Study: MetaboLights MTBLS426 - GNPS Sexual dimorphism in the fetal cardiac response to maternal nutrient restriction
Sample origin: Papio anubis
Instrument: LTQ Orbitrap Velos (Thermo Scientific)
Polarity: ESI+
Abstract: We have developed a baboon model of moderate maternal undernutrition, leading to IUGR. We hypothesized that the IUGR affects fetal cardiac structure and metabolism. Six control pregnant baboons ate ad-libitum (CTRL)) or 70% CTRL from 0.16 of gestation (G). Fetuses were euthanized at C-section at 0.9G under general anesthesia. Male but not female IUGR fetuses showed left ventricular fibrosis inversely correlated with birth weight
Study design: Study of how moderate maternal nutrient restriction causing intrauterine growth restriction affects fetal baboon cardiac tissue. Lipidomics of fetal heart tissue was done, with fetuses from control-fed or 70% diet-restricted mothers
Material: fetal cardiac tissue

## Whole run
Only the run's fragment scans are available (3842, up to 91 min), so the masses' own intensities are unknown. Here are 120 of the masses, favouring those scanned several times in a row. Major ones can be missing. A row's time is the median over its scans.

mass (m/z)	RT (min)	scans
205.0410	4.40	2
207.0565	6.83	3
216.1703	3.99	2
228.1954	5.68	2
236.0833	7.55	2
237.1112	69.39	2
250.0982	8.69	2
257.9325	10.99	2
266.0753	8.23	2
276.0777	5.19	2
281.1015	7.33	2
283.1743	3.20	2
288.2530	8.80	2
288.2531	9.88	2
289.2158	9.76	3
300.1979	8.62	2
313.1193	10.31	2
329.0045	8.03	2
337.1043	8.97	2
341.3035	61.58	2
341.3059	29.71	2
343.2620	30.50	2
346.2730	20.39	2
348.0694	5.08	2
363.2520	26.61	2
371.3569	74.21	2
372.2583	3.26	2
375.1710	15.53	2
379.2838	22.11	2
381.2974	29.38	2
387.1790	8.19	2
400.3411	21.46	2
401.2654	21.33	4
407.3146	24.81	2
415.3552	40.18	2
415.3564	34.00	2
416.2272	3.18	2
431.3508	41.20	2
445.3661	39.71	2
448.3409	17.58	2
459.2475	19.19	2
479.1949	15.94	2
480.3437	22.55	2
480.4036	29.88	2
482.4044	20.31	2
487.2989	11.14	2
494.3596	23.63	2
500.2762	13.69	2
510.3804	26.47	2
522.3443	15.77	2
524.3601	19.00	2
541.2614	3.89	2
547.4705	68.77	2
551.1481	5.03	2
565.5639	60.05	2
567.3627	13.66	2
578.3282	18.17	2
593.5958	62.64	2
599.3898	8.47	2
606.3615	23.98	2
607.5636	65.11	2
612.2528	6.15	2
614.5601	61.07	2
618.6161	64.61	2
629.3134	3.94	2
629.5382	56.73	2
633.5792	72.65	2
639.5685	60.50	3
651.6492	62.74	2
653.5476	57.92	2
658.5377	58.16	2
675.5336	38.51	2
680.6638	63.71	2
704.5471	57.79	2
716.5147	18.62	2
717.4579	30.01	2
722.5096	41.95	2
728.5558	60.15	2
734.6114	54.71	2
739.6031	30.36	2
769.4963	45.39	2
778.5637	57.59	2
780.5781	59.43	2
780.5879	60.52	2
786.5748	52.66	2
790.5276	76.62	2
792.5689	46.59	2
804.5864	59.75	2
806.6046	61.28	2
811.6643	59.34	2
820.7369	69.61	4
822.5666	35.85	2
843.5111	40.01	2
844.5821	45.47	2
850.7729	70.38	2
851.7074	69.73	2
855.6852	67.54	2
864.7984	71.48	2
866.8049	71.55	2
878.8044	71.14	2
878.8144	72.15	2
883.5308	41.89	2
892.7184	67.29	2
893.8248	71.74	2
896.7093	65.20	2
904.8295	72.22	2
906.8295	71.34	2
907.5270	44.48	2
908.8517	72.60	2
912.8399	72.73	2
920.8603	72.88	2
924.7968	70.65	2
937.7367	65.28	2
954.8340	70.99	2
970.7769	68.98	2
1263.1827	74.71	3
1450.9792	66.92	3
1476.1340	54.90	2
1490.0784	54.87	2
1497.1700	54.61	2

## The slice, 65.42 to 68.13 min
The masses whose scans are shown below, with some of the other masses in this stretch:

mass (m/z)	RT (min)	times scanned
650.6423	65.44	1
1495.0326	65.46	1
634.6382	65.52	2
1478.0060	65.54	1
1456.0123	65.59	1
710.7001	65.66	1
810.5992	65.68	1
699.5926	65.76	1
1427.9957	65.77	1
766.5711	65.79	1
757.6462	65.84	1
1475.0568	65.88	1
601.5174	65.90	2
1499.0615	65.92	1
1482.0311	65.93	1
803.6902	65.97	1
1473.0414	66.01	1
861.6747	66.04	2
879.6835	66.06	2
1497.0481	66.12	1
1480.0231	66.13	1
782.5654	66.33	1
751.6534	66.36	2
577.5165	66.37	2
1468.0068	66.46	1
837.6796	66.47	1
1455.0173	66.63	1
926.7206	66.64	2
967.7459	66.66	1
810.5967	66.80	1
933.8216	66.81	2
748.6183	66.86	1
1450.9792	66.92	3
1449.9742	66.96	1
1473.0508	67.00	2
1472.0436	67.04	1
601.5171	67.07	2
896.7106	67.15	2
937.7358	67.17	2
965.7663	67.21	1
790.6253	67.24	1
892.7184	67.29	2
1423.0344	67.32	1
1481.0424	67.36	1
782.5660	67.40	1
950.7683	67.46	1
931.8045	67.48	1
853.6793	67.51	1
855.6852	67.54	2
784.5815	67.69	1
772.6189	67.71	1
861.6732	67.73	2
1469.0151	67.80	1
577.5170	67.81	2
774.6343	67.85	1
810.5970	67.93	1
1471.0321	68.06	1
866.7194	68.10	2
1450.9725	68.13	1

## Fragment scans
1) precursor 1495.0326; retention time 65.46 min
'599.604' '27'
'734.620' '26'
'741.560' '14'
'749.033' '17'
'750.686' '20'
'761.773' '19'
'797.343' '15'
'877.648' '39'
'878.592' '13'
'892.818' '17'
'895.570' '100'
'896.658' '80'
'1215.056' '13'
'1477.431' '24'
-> Ion formula probably C83H150NO17P2+. Some main peaks are unassigned, so the spectrum may be mixed.

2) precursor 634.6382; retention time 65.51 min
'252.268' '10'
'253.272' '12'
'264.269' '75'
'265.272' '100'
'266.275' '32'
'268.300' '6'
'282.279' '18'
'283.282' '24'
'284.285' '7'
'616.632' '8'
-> Ion formula probably C42H82NO2+. What was isolated is the M+2 isotope of that ion.

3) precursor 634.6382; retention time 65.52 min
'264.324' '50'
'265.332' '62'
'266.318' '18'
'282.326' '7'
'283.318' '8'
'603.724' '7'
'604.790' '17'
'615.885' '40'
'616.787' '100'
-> Ion formula probably C42H82NO2+. What was isolated is the M+2 isotope of that ion.

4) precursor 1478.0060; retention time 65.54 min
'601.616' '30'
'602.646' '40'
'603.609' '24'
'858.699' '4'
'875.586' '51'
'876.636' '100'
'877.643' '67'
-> Ion formula probably C81H148NaO17P2+. This scan alone may not settle the call. Some main peaks are unassigned, so the spectrum may be mixed.

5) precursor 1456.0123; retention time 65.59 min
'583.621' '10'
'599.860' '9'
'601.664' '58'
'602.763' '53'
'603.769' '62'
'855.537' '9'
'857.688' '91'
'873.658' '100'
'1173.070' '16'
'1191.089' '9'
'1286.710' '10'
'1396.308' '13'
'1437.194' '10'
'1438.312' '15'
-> Ion formula probably C81H149O17P2+. Another ion of the same compound would help confirm this. Some main peaks are unassigned, so the spectrum may be mixed.

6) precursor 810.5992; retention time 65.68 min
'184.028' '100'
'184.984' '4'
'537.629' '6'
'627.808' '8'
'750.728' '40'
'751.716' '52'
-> Ion formula probably C46H85NO8P+. Confidence 0.82. Likely class: Glycerophospholipids.

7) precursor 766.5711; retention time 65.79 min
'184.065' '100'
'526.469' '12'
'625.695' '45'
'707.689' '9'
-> Ion formula probably C44H81NO7P+. Confidence 0.70.

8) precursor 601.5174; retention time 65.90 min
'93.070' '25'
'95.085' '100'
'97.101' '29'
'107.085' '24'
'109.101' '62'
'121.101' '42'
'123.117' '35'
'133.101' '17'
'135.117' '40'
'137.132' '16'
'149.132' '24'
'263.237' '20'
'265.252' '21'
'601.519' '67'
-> Assigned product ions: 121.101 C9H13+, 109.101 C8H13+, 95.085 C7H11+. Likely formula C39H70O5 ([M+H-H2O]+, ion C39H69O4+). Confidence 0.84.

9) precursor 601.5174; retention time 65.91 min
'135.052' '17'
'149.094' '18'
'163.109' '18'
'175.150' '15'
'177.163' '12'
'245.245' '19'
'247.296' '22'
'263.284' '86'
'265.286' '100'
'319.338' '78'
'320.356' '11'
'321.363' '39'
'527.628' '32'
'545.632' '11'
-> Ion formula probably C39H69O4+. This scan alone may not settle the call. Some main peaks are unassigned, so the spectrum may be mixed.

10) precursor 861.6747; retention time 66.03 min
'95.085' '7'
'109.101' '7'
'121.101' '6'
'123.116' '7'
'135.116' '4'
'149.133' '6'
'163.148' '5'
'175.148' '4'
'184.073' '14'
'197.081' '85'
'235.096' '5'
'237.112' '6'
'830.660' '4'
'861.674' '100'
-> Fragments with one fitting formula: 149.133 C11H17+, 123.116 C9H15+, 121.101 C9H13+, 109.101 C8H13+, 95.085 C7H11+. Formula: undetermined. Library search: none.

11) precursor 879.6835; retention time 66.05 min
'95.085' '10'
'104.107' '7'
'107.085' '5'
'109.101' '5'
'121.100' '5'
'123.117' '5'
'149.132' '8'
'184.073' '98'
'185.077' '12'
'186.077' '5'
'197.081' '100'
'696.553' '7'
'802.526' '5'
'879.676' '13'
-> Fragments with one fitting formula: 149.132 C11H17+, 123.117 C9H15+, 107.085 C8H11+, 104.107 C5H14NO+, 95.085 C7H11+. Formula: undetermined. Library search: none.

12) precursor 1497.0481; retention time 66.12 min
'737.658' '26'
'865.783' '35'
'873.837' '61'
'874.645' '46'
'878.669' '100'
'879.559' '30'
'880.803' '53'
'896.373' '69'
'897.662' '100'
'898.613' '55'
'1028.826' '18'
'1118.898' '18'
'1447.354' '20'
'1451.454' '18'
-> Ion formula probably C83H152NO17P2+. Some main peaks are unassigned, so the spectrum may be mixed.

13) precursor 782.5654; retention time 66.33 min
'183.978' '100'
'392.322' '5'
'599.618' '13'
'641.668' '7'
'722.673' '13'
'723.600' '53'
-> Probably PC 36:4, C44H80NO8P, as [M+H]+. Confidence 0.71.

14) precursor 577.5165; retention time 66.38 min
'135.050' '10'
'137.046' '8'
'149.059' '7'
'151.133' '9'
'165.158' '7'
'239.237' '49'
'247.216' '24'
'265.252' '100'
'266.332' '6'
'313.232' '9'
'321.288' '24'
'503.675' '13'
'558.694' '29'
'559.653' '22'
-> Ion formula probably C37H69O4+. Confidence 0.84.

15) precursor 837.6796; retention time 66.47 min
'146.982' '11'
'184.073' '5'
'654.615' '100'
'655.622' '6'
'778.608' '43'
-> Neutral losses: C3H9N to 778.608. Assigned ions: 778.608 C44H86NNaO6P+, 146.982 C2H5NaO4P+. Probably SM 42:1;O2, C47H95N2O6P, as [M+Na]+. Confidence 0.82.

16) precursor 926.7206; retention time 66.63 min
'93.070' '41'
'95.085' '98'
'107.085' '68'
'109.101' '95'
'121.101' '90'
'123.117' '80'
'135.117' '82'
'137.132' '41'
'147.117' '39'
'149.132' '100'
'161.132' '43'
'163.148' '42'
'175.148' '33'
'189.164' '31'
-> Ion formula probably C60H96NO6+. Confidence 0.53.

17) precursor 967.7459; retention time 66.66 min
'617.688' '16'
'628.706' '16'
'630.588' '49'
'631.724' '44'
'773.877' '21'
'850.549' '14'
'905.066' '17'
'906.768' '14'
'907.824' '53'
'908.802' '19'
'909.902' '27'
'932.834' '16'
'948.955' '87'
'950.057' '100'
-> Ion formula probably C62H99N2O6+. Another ion of the same compound would help confirm this.

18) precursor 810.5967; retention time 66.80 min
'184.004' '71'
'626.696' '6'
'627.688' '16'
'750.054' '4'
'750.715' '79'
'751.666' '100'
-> Ion formula probably C46H85NO8P+. Some main peaks are unassigned, so the spectrum may be mixed.

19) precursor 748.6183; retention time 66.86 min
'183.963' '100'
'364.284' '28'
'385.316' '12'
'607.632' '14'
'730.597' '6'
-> Tentative formulas, best first: C42H87NO7P+ 0.54. If right, neutral C42H86NO7P, [M+H]+. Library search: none.

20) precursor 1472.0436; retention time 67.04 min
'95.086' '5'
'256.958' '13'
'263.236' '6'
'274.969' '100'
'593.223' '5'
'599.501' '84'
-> Ion formula probably C81H150NO17P2+. What was isolated is the M+1 isotope of that ion. Confidence 0.74.

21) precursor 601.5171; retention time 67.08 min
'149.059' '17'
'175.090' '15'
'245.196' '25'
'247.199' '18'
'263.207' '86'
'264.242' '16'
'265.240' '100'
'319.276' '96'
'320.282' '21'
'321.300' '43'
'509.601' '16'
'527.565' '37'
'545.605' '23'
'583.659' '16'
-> Ion formula probably C39H69O4+. This scan alone may not settle the call. Some main peaks are unassigned, so the spectrum may be mixed.

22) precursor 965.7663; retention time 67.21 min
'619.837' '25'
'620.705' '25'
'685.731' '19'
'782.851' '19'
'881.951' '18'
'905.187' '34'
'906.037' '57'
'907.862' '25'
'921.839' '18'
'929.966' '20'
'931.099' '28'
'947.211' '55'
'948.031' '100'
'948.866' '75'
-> Ion formula probably C56H106N2O8P+. This scan alone may not settle the call. Some main peaks are unassigned, so the spectrum may be mixed.

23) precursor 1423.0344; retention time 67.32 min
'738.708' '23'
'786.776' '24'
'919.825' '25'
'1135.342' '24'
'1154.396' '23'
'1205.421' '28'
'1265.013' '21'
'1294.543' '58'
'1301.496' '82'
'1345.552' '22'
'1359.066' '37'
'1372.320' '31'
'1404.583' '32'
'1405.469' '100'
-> Ion formula probably C77H150NO17P2+.

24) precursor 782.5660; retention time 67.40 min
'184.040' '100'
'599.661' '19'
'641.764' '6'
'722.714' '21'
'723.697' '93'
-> Ion formula probably C44H81NO8P+. Some main peaks are unassigned, so the spectrum may be mixed.

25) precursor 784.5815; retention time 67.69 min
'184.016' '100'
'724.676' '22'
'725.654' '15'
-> A weak lead: PC 36:3, C44H82NO8P, [M+H]+. This scan alone may not settle the call. Confidence 0.66.

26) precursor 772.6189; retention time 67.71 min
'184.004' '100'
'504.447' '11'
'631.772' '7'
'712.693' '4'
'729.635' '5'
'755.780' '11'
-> Ion formula probably C44H87NO7P+.

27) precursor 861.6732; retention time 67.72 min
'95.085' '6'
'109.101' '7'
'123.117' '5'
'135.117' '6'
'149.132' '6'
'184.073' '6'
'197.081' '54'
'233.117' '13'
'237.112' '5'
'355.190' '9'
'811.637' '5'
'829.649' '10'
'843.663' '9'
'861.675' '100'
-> Neutral losses: H2O to 843.663, CH4O to 829.649. Fragments with one fitting formula: 149.132 C11H17+, 135.117 C10H15+, 123.117 C9H15+, 109.101 C8H13+, 95.085 C7H11+. Formula: undetermined. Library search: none.

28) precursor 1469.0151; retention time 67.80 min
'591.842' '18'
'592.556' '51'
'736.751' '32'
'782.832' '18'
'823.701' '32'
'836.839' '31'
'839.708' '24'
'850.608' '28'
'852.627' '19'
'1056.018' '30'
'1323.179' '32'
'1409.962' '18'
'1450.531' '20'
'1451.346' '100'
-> Ion formula probably C81H148NO17P2+. Some main peaks are unassigned, so the spectrum may be mixed.

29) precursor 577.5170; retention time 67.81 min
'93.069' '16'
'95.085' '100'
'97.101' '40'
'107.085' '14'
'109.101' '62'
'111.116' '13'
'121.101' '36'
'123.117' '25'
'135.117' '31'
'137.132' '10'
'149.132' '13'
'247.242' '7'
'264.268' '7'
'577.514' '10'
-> Fragment formulas: 121.101 C9H13+, 109.101 C8H13+, 97.101 C7H13+, 95.085 C7H11+. The ion is C37H69O4+. Confidence 1.00. Likely class: Glycerolipids.

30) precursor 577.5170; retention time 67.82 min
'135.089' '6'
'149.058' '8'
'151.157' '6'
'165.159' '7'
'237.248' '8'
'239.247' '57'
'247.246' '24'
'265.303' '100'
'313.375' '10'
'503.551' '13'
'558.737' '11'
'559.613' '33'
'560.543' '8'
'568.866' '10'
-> The ion is C37H69O4+. This scan alone may not settle the call. Some main peaks are unassigned, so the spectrum may be mixed.

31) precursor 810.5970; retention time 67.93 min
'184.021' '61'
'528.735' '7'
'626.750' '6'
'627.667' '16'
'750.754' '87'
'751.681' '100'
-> Ion formula probably C46H85NO8P+. Some main peaks are unassigned, so the spectrum may be mixed.

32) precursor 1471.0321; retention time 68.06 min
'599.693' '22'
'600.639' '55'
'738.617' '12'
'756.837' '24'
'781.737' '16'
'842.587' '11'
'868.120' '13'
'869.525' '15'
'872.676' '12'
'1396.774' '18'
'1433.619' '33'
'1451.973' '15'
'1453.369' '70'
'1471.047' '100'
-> Ion formula probably C81H150NO17P2+. Some main peaks are unassigned, so the spectrum may be mixed.

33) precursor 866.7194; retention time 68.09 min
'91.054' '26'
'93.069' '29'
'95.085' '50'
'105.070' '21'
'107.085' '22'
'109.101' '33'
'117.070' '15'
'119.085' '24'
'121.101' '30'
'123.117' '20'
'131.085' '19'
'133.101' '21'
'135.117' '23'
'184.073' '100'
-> Fragments with one fitting formula: 121.101 C9H13+, 109.101 C8H13+, 95.085 C7H11+, 93.069 C7H9+, 91.054 C7H7+. Possible markers: 91.054 (benzyl or tropylium). Formula: undetermined. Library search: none.

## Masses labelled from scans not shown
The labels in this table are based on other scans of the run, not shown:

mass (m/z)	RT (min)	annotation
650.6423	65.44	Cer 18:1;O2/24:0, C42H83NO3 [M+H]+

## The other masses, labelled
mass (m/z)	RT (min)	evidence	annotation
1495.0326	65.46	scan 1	tentatively C83H150NO17P2+ (the spectrum may be mixed)
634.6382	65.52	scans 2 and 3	perhaps an isotope peak of C42H82NO2+
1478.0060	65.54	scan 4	tentatively C81H148NaO17P2+ (the spectrum may be mixed)
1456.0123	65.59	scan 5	tentatively C81H149O17P2+ (the spectrum may be mixed)
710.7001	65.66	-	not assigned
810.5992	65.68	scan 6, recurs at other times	tentatively C46H85NO8P+ (perhaps background, or a peak's tail)
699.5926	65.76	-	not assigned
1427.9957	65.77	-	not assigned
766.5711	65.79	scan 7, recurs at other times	tentatively C44H81NO7P+ (perhaps background, or a peak's tail)
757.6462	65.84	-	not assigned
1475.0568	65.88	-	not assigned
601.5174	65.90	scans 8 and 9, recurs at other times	probably C39H70O5 [M+H-H2O]+ (perhaps background, or a peak's tail)
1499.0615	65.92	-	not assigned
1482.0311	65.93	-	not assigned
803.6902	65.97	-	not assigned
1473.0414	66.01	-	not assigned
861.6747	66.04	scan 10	not assigned
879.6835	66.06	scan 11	not assigned
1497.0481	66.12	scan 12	tentatively C83H152NO17P2+ (the spectrum may be mixed)
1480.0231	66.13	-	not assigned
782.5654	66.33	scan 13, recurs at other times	likely PC 36:4, C44H80NO8P [M+H]+ (perhaps background, or a peak's tail)
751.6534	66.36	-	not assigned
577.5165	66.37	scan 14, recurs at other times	tentatively C37H69O4+ (perhaps background, or a peak's tail)
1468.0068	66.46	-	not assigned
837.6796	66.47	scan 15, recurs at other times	likely SM 42:1;O2, C47H95N2O6P [M+Na]+ (perhaps background, or a peak's tail)
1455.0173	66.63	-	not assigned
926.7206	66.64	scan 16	tentatively C60H96NO6+
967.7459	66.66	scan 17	tentatively C62H99N2O6+
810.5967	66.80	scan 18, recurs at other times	tentatively C46H85NO8P+ (the spectrum may be mixed) (perhaps background, or a peak's tail)
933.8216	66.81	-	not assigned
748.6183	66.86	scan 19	not assigned
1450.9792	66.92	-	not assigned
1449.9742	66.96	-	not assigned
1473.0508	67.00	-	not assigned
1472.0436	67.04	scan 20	perhaps an isotope peak of C81H150NO17P2+
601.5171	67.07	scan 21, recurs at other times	tentatively C39H69O4+ (the spectrum may be mixed) (perhaps background, or a peak's tail)
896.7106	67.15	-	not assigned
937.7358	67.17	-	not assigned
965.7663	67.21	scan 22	tentatively C56H106N2O8P+ (the spectrum may be mixed)
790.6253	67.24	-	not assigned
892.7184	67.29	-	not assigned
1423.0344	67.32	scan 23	tentatively C77H150NO17P2+
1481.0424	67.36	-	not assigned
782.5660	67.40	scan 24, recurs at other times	tentatively C44H81NO8P+ (the spectrum may be mixed) (perhaps background, or a peak's tail)
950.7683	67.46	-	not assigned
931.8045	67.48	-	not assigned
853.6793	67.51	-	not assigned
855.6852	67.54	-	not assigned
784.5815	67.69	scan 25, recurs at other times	tentatively PC 36:3, C44H82NO8P [M+H]+ (perhaps background, or a peak's tail)
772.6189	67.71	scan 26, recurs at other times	tentatively C44H87NO7P+ (perhaps background, or a peak's tail)
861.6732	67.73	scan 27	not assigned
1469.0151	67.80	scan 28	tentatively C81H148NO17P2+ (the spectrum may be mixed)
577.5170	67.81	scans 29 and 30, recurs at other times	C37H69O4+ (perhaps background, or a peak's tail)
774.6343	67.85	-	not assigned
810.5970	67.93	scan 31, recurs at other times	tentatively C46H85NO8P+ (the spectrum may be mixed) (perhaps background, or a peak's tail)
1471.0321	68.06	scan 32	tentatively C81H150NO17P2+ (the spectrum may be mixed)
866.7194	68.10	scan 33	not assigned
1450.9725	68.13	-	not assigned